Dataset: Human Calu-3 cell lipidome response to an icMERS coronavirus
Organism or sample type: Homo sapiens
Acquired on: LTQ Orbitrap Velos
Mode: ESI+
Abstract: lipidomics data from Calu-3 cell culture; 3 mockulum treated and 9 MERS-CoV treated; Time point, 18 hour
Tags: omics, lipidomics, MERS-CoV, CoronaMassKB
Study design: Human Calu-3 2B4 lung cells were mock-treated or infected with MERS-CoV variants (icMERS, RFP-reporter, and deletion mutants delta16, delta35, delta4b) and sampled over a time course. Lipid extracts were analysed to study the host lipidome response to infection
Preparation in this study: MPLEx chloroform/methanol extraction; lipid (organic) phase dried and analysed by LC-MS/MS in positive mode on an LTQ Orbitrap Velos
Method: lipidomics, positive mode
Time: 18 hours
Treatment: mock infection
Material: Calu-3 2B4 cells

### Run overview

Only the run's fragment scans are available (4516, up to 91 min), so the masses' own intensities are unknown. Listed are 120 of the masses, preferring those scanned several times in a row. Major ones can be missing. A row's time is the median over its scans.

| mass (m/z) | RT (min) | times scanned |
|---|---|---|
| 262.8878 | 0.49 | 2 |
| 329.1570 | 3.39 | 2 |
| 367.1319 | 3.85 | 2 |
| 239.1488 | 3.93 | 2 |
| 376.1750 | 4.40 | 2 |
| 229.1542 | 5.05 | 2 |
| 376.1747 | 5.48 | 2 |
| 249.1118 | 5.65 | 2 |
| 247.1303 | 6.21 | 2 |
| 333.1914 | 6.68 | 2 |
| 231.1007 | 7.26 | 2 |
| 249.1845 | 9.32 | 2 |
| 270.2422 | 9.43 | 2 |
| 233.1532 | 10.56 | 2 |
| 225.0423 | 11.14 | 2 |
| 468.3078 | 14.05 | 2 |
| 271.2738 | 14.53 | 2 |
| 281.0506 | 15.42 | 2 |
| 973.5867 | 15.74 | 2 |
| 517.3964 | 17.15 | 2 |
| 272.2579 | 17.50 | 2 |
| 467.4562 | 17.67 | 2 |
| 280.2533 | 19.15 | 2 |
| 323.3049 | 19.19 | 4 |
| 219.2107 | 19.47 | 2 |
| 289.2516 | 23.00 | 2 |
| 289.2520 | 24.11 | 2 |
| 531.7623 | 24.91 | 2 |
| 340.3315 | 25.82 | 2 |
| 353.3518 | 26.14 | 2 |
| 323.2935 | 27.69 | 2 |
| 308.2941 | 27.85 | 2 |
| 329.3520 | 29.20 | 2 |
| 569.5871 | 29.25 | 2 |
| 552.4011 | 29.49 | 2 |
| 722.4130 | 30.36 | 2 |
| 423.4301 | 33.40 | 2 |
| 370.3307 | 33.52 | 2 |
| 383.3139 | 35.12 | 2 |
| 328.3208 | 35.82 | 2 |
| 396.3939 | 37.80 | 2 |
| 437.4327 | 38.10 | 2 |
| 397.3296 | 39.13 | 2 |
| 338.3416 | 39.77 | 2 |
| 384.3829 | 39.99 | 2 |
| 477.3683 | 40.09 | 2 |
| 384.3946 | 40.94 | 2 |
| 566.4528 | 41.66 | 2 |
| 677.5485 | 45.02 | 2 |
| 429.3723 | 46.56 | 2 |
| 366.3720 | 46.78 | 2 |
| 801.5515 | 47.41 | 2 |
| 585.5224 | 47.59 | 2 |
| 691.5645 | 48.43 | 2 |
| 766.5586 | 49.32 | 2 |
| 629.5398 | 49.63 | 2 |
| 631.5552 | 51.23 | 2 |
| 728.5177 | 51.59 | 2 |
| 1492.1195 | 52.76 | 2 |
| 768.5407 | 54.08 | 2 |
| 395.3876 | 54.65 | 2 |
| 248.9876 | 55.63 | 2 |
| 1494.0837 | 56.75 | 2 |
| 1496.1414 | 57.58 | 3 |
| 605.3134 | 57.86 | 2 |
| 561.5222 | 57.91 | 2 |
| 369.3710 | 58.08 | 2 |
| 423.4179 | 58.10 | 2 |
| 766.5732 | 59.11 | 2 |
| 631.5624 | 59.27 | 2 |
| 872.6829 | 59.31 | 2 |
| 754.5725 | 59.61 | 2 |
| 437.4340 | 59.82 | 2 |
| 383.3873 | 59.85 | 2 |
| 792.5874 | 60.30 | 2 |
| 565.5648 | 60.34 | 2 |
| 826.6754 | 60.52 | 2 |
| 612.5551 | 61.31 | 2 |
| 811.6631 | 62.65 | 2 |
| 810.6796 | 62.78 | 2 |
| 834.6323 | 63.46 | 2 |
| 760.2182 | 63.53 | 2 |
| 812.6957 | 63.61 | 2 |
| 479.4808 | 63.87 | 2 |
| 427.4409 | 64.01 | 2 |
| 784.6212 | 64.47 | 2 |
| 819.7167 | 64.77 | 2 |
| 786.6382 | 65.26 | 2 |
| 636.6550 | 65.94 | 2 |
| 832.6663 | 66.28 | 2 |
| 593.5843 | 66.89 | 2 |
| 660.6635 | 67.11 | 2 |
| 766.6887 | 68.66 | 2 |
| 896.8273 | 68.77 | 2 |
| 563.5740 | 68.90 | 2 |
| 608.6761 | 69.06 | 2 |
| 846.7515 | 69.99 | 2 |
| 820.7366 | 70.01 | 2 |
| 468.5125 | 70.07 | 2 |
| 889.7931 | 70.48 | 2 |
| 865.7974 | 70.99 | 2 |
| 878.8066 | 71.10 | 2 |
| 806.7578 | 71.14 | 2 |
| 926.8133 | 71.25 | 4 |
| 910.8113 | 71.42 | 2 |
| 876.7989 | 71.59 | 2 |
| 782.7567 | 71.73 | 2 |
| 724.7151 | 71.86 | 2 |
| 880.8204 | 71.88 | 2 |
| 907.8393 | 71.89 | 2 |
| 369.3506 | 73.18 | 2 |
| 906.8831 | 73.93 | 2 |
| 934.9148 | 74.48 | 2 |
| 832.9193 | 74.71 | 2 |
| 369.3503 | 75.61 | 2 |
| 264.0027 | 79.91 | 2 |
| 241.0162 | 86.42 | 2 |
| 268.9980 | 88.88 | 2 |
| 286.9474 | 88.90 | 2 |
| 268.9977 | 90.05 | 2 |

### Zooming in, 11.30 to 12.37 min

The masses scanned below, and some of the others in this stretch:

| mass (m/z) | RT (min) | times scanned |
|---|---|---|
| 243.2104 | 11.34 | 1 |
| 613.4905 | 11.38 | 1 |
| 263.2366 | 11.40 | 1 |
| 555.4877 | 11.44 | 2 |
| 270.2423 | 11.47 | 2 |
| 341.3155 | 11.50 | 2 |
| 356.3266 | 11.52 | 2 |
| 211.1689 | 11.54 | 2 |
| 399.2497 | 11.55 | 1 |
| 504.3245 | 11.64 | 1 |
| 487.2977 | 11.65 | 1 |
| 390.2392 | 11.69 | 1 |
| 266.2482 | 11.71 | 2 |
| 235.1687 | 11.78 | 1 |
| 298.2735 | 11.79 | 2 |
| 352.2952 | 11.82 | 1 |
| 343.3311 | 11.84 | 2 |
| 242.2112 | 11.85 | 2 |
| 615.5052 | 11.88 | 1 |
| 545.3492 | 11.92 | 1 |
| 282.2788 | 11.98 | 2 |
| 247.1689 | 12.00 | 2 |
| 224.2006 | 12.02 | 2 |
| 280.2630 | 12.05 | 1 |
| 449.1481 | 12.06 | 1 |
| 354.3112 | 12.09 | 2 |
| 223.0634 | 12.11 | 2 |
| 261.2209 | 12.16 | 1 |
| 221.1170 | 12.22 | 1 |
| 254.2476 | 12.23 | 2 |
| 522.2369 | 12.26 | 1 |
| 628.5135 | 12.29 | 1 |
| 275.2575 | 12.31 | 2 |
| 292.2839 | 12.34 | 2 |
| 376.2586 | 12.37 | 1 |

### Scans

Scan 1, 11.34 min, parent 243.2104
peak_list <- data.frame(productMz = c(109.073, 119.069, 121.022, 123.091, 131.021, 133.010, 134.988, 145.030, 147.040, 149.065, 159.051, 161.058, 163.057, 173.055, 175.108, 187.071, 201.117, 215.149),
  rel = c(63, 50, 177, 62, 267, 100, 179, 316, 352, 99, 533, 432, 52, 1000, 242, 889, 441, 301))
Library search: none. Formula: undetermined.

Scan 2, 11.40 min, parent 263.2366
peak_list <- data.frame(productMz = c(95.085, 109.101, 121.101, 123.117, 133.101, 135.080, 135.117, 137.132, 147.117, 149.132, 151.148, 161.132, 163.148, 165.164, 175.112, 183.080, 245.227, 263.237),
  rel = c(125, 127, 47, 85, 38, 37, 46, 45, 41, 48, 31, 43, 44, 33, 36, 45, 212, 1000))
The ion is C18H31O+. Estimated probability 1.00.
Peak formulas, by exact mass: 95.085 C7H11+ (loss of C11H20O); 109.101 C8H13+ (loss of C10H18O); 121.101 C9H13+ (loss of C9H18O); 123.117 C9H15+ (loss of C9H16O); 133.101 C10H13+ (loss of C8H18O); 135.080 C9H11O+ (loss of C9H20); 135.117 C10H15+ (loss of C8H16O); 137.132 C10H17+ (loss of C8H14O); 147.117 C11H15+ (loss of C7H16O); 149.132 C11H17+ (loss of C7H14O); 151.148 C11H19+ (loss of C7H12O); 161.132 C12H17+ (loss of C6H14O); 163.148 C12H19+ (loss of C6H12O); 165.164 C12H21+ (loss of C6H10O); 245.227 C18H29+ (loss of H2O); 263.237 C18H31O+ precursor

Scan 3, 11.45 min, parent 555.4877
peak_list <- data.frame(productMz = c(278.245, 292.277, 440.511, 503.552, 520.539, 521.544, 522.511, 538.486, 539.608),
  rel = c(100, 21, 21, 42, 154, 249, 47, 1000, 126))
Best ion formula, uncertain: C36H63N2O2+. This scan alone may not settle the call. Estimated probability 0.78.
Peak formulas, by exact mass: 538.486 C36H62N2O+•

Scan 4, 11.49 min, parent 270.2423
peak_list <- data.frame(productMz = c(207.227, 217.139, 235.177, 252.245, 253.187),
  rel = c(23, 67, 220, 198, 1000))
The ion is C16H32NO2+. This scan alone may not settle the call. Some main peaks are unassigned, so the spectrum may be mixed.

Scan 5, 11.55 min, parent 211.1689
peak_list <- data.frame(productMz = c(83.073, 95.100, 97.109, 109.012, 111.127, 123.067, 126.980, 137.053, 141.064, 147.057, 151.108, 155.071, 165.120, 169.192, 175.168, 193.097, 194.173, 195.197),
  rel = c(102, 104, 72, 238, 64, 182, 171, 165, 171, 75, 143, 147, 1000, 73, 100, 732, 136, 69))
The ion is C13H23O2+. This scan alone may not settle the call. Some main peaks are unassigned, so the spectrum may be mixed.

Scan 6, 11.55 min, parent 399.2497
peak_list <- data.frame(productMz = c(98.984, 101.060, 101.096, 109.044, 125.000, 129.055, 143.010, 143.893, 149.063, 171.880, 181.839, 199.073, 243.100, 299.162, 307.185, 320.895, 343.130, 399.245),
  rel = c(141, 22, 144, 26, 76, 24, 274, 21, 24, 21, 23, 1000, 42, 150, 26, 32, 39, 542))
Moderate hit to Tri(butoxyethyl)phosphate, CCCCOCCOP(=O)(OCCOCCCC)OCCOCCCC; C18H39O7P as [M+H]+. The formula is firmer than the structure.
Peak formulas, by exact mass: 125.000 C2H6O4P+; 143.010 C2H8O5P+; 199.073 C6H16O5P+; 243.100 C8H20O6P+ (loss of C10H20O); 299.162 C12H28O6P+ (loss of C6H12O)

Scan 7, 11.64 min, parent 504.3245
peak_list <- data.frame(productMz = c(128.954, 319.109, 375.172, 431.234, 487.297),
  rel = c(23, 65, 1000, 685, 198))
Best ion formula, uncertain: C29H47NO4P+. Estimated probability 0.59.
Candidates for C29H43O4P [M+NH4]+, with the chance of each: CC(C)(C)c1cc2c(c(C(C)(C)C)c1)OP(=O)(O)Oc1c(cc(C(C)(C)C)cc1C(C)(C)C)C2, p=47%; other, p=53%
Peak formulas, by exact mass: 319.109 C17H20O4P+ (loss of C12H27N); 375.172 C21H28O4P+ (loss of C8H19N); 431.234 C25H36O4P+ (loss of C4H11N); 487.297 C29H44O4P+ (loss of NH3)

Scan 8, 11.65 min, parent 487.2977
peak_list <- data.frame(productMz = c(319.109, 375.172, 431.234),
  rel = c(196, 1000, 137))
Tentatively CC(C)(C)c1cc2c(c(C(C)(C)C)c1)OP(=O)(O)Oc1c(cc(C(C)(C)C)cc1C(C)(C)C)C2 (C29H43O4P, [M+H]+). Estimated probability 0.54.
Candidates for C29H43O4P [M+H]+, with the chance of each: CC(C)(C)c1cc2c(c(C(C)(C)C)c1)OP(=O)(O)Oc1c(cc(C(C)(C)C)cc1C(C)(C)C)C2, p=54%; CC(C)(C)c1ccc2c(C(C)(C)C)c1Cc1c(C(C)(C)C)ccc(c1C(C)(C)C)OP(=O)(O)O2, p=4%; COP1(=O)Oc2c(cc(C(C)(C)C)cc2C(C)(C)C)-c2cc(C(C)(C)C)cc(C(C)(C)C)c2O1, p=4%; CC(C)(C)c1cc2c(c(C(C)(C)C)c1)Cc1c(cc(C(C)(C)C)cc1C(C)(C)C)OP(=O)(O)O2, p=4%; other, p=34%
Peak formulas, by exact mass: 319.109 C17H20O4P+ (loss of C12H24); 375.172 C21H28O4P+ (loss of C8H16); 431.234 C25H36O4P+ (loss of C4H8)

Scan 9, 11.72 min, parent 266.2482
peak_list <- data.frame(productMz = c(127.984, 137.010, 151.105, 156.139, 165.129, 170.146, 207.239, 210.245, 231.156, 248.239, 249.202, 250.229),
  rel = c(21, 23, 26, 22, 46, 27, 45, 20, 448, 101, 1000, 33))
Best ion formula, uncertain: C17H32NO+. This scan alone may not settle the call. Some main peaks are unassigned, so the spectrum may be mixed.

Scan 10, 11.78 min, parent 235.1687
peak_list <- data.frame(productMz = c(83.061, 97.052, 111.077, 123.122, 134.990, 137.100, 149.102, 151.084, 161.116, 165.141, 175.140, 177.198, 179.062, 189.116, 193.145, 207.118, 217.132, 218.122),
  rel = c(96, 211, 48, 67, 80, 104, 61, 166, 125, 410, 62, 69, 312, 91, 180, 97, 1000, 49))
The ion is C15H23O2+. This scan alone may not settle the call. Some main peaks are unassigned, so the spectrum may be mixed.

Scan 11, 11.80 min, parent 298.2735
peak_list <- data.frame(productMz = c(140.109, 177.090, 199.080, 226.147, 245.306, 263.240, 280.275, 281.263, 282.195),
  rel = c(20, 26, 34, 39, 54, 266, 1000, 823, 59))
Best ion formula, uncertain: C18H36NO2+. Some main peaks are unassigned, so the spectrum may be mixed.

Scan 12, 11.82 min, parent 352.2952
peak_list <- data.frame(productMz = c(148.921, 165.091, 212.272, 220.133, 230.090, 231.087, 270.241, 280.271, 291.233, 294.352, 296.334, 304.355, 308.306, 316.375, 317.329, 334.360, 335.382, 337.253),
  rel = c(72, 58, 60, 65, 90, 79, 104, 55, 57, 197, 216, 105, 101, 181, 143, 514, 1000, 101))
Best ion formula, uncertain: C20H38N3O2+. This scan alone may not settle the call.

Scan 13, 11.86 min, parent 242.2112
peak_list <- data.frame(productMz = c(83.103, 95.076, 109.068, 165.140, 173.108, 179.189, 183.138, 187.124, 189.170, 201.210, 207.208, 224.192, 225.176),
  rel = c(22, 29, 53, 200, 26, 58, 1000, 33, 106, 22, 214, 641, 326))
Best ion formula, uncertain: C14H28NO2+. Some main peaks are unassigned, so the spectrum may be mixed.

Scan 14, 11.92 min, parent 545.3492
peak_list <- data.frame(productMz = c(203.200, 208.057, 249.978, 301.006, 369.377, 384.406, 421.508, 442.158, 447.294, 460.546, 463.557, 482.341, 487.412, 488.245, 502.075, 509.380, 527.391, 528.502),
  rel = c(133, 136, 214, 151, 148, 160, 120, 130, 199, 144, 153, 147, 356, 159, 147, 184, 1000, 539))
Best ion formula, uncertain: C31H50N2O4P+. Another ion of the same compound would help confirm this. Some main peaks are unassigned, so the spectrum may be mixed.

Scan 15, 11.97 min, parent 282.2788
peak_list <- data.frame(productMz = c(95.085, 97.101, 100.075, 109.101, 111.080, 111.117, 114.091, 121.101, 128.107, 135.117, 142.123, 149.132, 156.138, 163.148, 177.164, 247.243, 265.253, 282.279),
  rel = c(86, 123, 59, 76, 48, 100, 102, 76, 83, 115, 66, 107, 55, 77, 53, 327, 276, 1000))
Tentatively the lipid FA 18:1 amide (C18H35NO, [M+H]+). Estimated probability 0.61.
Peak formulas, by exact mass: 95.085 C7H11+ (loss of C11H25NO); 97.101 C7H13+ (loss of C11H23NO); 100.075 C5H10NO+ (loss of C13H26); 109.101 C8H13+ (loss of C10H23NO); 111.080 C7H11O+ (loss of C11H25N); 111.117 C8H15+ (loss of C10H21NO); 114.091 C6H12NO+ (loss of C12H24); 121.101 C9H13+; 128.107 C7H14NO+ (loss of C11H22); 135.117 C10H15+; 142.123 C8H16NO+ (loss of C10H20); 149.132 C11H17+; 156.138 C9H18NO+ (loss of C9H18); 247.243 C18H31+ (loss of H2O + NH3); 265.253 C18H33O+ (loss of NH3); 282.279 C18H36NO+ precursor

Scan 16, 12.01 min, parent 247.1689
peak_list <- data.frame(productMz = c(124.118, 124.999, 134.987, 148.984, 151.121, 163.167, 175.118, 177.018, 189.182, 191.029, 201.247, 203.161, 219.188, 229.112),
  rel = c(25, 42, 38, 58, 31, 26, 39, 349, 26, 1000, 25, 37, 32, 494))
The ion is C16H23O2+. This scan alone may not settle the call. Some main peaks are unassigned, so the spectrum may be mixed.

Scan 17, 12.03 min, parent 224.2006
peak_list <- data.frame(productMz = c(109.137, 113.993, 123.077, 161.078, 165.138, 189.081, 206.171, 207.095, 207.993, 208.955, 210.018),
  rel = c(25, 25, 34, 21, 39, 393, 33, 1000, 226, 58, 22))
The ion is C14H26NO+. This scan alone may not settle the call. Some main peaks are unassigned, so the spectrum may be mixed.

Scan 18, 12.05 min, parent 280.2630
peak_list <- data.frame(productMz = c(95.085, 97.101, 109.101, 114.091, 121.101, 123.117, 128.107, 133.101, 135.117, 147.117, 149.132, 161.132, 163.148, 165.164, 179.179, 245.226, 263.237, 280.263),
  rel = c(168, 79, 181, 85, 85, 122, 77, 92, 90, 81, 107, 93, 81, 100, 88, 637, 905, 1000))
The ion is C18H34NO+. Estimated probability 1.00.
Peak formulas, by exact mass: 95.085 C7H11+ (loss of C11H23NO); 97.101 C7H13+ (loss of C11H21NO); 109.101 C8H13+ (loss of C10H21NO); 114.091 C6H12NO+ (loss of C12H22); 121.101 C9H13+ (loss of C9H21NO); 123.117 C9H15+ (loss of C9H19NO); 128.107 C7H14NO+ (loss of C11H20); 133.101 C10H13+; 135.117 C10H15+ (loss of C8H19NO); 147.117 C11H15+; 149.132 C11H17+ (loss of C7H17NO); 163.148 C12H19+ (loss of C6H15NO); 165.164 C12H21+ (loss of C6H13NO); 179.179 C13H23+ (loss of C5H11NO); 245.226 C18H29+ (loss of H2O + NH3); 263.237 C18H31O+ (loss of NH3); 280.263 C18H34NO+ precursor

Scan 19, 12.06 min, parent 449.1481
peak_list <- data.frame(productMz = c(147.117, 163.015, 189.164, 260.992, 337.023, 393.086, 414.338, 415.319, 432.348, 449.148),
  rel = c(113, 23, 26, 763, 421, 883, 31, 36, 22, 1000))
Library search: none. Candidate ion formulas, none certain: C19H31O8P2+, score 0.31; C24H27NaO5P+, score 0.13. Losses from the precursor: C4H8 to 393.086. Fragments with one fitting formula: 147.117 C11H15+.

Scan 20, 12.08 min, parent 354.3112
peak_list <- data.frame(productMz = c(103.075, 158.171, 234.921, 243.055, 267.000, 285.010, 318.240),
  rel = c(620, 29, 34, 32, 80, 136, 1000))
Reads as siloxane background ion. This scan alone may not settle the call. Estimated probability 0.93.

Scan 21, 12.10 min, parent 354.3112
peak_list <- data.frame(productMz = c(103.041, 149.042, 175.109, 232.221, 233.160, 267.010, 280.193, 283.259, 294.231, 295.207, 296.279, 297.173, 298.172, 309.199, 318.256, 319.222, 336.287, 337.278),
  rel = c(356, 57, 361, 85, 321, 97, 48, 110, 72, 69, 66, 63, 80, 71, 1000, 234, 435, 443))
Reads as siloxane background ion. This scan alone may not settle the call. Estimated probability 0.93.

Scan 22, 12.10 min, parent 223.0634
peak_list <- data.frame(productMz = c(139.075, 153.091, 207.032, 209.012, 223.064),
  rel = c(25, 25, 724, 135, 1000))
Reads as siloxane background ion. Estimated probability 0.95.

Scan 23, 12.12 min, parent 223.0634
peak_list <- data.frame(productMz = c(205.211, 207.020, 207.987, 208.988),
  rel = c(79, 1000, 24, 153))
Reads as siloxane background ion. This scan alone may not settle the call. Estimated probability 0.93.

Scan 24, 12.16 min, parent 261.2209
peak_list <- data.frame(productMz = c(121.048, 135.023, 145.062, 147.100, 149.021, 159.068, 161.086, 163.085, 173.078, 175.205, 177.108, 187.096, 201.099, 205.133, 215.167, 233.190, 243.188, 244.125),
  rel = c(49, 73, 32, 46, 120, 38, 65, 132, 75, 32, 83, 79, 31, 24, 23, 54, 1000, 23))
The ion is C18H29O+. This scan alone may not settle the call. Some main peaks are unassigned, so the spectrum may be mixed.

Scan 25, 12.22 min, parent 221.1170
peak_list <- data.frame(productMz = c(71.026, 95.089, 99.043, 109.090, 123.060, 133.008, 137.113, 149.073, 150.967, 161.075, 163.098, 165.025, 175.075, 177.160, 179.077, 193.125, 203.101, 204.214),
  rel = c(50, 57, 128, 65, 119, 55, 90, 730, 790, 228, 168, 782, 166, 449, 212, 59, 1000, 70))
The ion is C13H17O3+. This scan alone may not settle the call. Some main peaks are unassigned, so the spectrum may be mixed.

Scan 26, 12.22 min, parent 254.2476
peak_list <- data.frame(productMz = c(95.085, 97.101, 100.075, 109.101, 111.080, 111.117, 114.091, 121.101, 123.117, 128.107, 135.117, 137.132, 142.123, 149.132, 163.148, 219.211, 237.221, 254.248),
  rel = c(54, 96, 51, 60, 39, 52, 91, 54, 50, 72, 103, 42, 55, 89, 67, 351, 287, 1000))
Likely formula C16H31NO ([M+H]+, ion C16H32NO+). Estimated probability 0.91.
Peak formulas, by exact mass: 95.085 C7H11+ (loss of C9H21NO); 97.101 C7H13+ (loss of C9H19NO); 100.075 C5H10NO+ (loss of C11H22); 109.101 C8H13+ (loss of C8H19NO); 111.080 C7H11O+ (loss of C9H21N); 111.117 C8H15+ (loss of C8H17NO); 114.091 C6H12NO+ (loss of C10H20); 121.101 C9H13+; 123.117 C9H15+ (loss of C7H17NO); 128.107 C7H14NO+ (loss of C9H18); 135.117 C10H15+; 137.132 C10H17+ (loss of C6H15NO); 142.123 C8H16NO+ (loss of C8H16); 219.211 C16H27+ (loss of H2O + NH3); 237.221 C16H29O+ (loss of NH3); 254.248 C16H32NO+ precursor

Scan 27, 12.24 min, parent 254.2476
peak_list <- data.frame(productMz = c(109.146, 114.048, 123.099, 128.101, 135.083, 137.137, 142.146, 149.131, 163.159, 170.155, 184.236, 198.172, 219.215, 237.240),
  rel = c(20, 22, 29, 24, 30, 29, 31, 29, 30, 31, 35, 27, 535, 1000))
The ion is C16H32NO+. This scan alone may not settle the call. Some main peaks are unassigned, so the spectrum may be mixed.

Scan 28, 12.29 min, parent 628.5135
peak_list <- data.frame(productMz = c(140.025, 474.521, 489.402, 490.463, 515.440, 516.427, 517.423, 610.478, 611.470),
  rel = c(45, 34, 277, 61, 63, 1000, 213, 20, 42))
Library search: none. Candidate ion formulas, none certain: C36H70NO7+, score 0.72. If C36H70NO7+: fragment formulas: 517.423 C33H57O4+, 516.427 C29H58NO6+, 490.463 C32H60NO2+.

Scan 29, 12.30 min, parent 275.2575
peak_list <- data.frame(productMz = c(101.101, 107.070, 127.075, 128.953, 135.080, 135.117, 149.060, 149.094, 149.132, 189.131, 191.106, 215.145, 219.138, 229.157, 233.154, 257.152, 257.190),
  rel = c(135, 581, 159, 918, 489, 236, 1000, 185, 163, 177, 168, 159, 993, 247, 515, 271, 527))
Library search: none. Formula: undetermined. Fragments with one fitting formula: 107.070 C4H11O3+.

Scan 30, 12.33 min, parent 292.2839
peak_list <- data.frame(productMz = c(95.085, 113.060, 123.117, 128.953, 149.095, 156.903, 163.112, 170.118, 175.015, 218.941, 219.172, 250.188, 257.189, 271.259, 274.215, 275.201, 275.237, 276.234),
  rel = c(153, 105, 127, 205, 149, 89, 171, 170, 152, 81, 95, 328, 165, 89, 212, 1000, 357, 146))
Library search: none. Formula: undetermined.

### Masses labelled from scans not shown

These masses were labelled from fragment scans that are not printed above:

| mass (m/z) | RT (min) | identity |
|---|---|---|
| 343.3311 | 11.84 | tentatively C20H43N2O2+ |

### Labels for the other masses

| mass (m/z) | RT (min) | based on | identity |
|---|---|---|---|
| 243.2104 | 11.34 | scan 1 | unassigned |
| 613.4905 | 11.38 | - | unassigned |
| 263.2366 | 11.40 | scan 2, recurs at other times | C18H31O+ (perhaps background, or a peak's tail) |
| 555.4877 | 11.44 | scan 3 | tentatively C36H63N2O2+ |
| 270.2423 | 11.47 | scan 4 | probably C16H32NO2+ (the spectrum may be mixed) |
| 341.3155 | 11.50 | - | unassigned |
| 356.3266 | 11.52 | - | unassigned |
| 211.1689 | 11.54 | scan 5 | probably C13H23O2+ (the spectrum may be mixed) |
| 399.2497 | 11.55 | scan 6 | tentatively Tri(butoxyethyl)phosphate or an isomer, C18H39O7P [M+H]+, usually a lab contaminant |
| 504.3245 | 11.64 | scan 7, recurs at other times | tentatively C29H47NO4P+ (perhaps background, or a peak's tail) |
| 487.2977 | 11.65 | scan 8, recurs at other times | tentatively CC(C)(C)c1cc2c(c(C(C)(C)C)c1)OP(=O)(O)Oc1c(cc(C(C)(C)C)cc1C(C)(C)C)C2, C29H43O4P [M+H]+, usually a lab contaminant (perhaps background, or a peak's tail) |
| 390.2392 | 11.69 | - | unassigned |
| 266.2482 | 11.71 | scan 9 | tentatively C17H32NO+ (the spectrum may be mixed) |
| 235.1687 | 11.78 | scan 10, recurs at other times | probably C15H23O2+ (the spectrum may be mixed) (perhaps background, or a peak's tail) |
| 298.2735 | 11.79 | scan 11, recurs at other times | tentatively C18H36NO2+ (the spectrum may be mixed) (perhaps background, or a peak's tail) |
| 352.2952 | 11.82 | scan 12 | tentatively C20H38N3O2+ |
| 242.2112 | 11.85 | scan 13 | tentatively C14H28NO2+ (the spectrum may be mixed) |
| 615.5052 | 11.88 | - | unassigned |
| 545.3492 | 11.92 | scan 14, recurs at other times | tentatively C31H50N2O4P+ (the spectrum may be mixed) (perhaps background, or a peak's tail) |
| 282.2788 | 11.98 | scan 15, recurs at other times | tentatively FA 18:1 amide, C18H35NO [M+H]+, usually a lab contaminant (perhaps background, or a peak's tail) |
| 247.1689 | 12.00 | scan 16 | probably C16H23O2+ (the spectrum may be mixed) |
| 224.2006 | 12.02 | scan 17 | probably C14H26NO+ (the spectrum may be mixed) |
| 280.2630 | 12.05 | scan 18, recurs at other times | C18H34NO+ (perhaps background, or a peak's tail) |
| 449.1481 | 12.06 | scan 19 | unassigned |
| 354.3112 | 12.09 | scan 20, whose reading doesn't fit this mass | unassigned |
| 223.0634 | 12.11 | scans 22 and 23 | probably a siloxane background ion |
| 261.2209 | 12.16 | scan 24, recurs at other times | probably C18H29O+ (the spectrum may be mixed) (perhaps background, or a peak's tail) |
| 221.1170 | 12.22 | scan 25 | probably C13H17O3+ (the spectrum may be mixed) |
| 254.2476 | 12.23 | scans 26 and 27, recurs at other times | probably C16H31NO [M+H]+ (perhaps background, or a peak's tail) |
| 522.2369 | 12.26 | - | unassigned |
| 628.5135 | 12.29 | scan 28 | unassigned |
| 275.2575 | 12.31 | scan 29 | unassigned |
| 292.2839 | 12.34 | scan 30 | unassigned |
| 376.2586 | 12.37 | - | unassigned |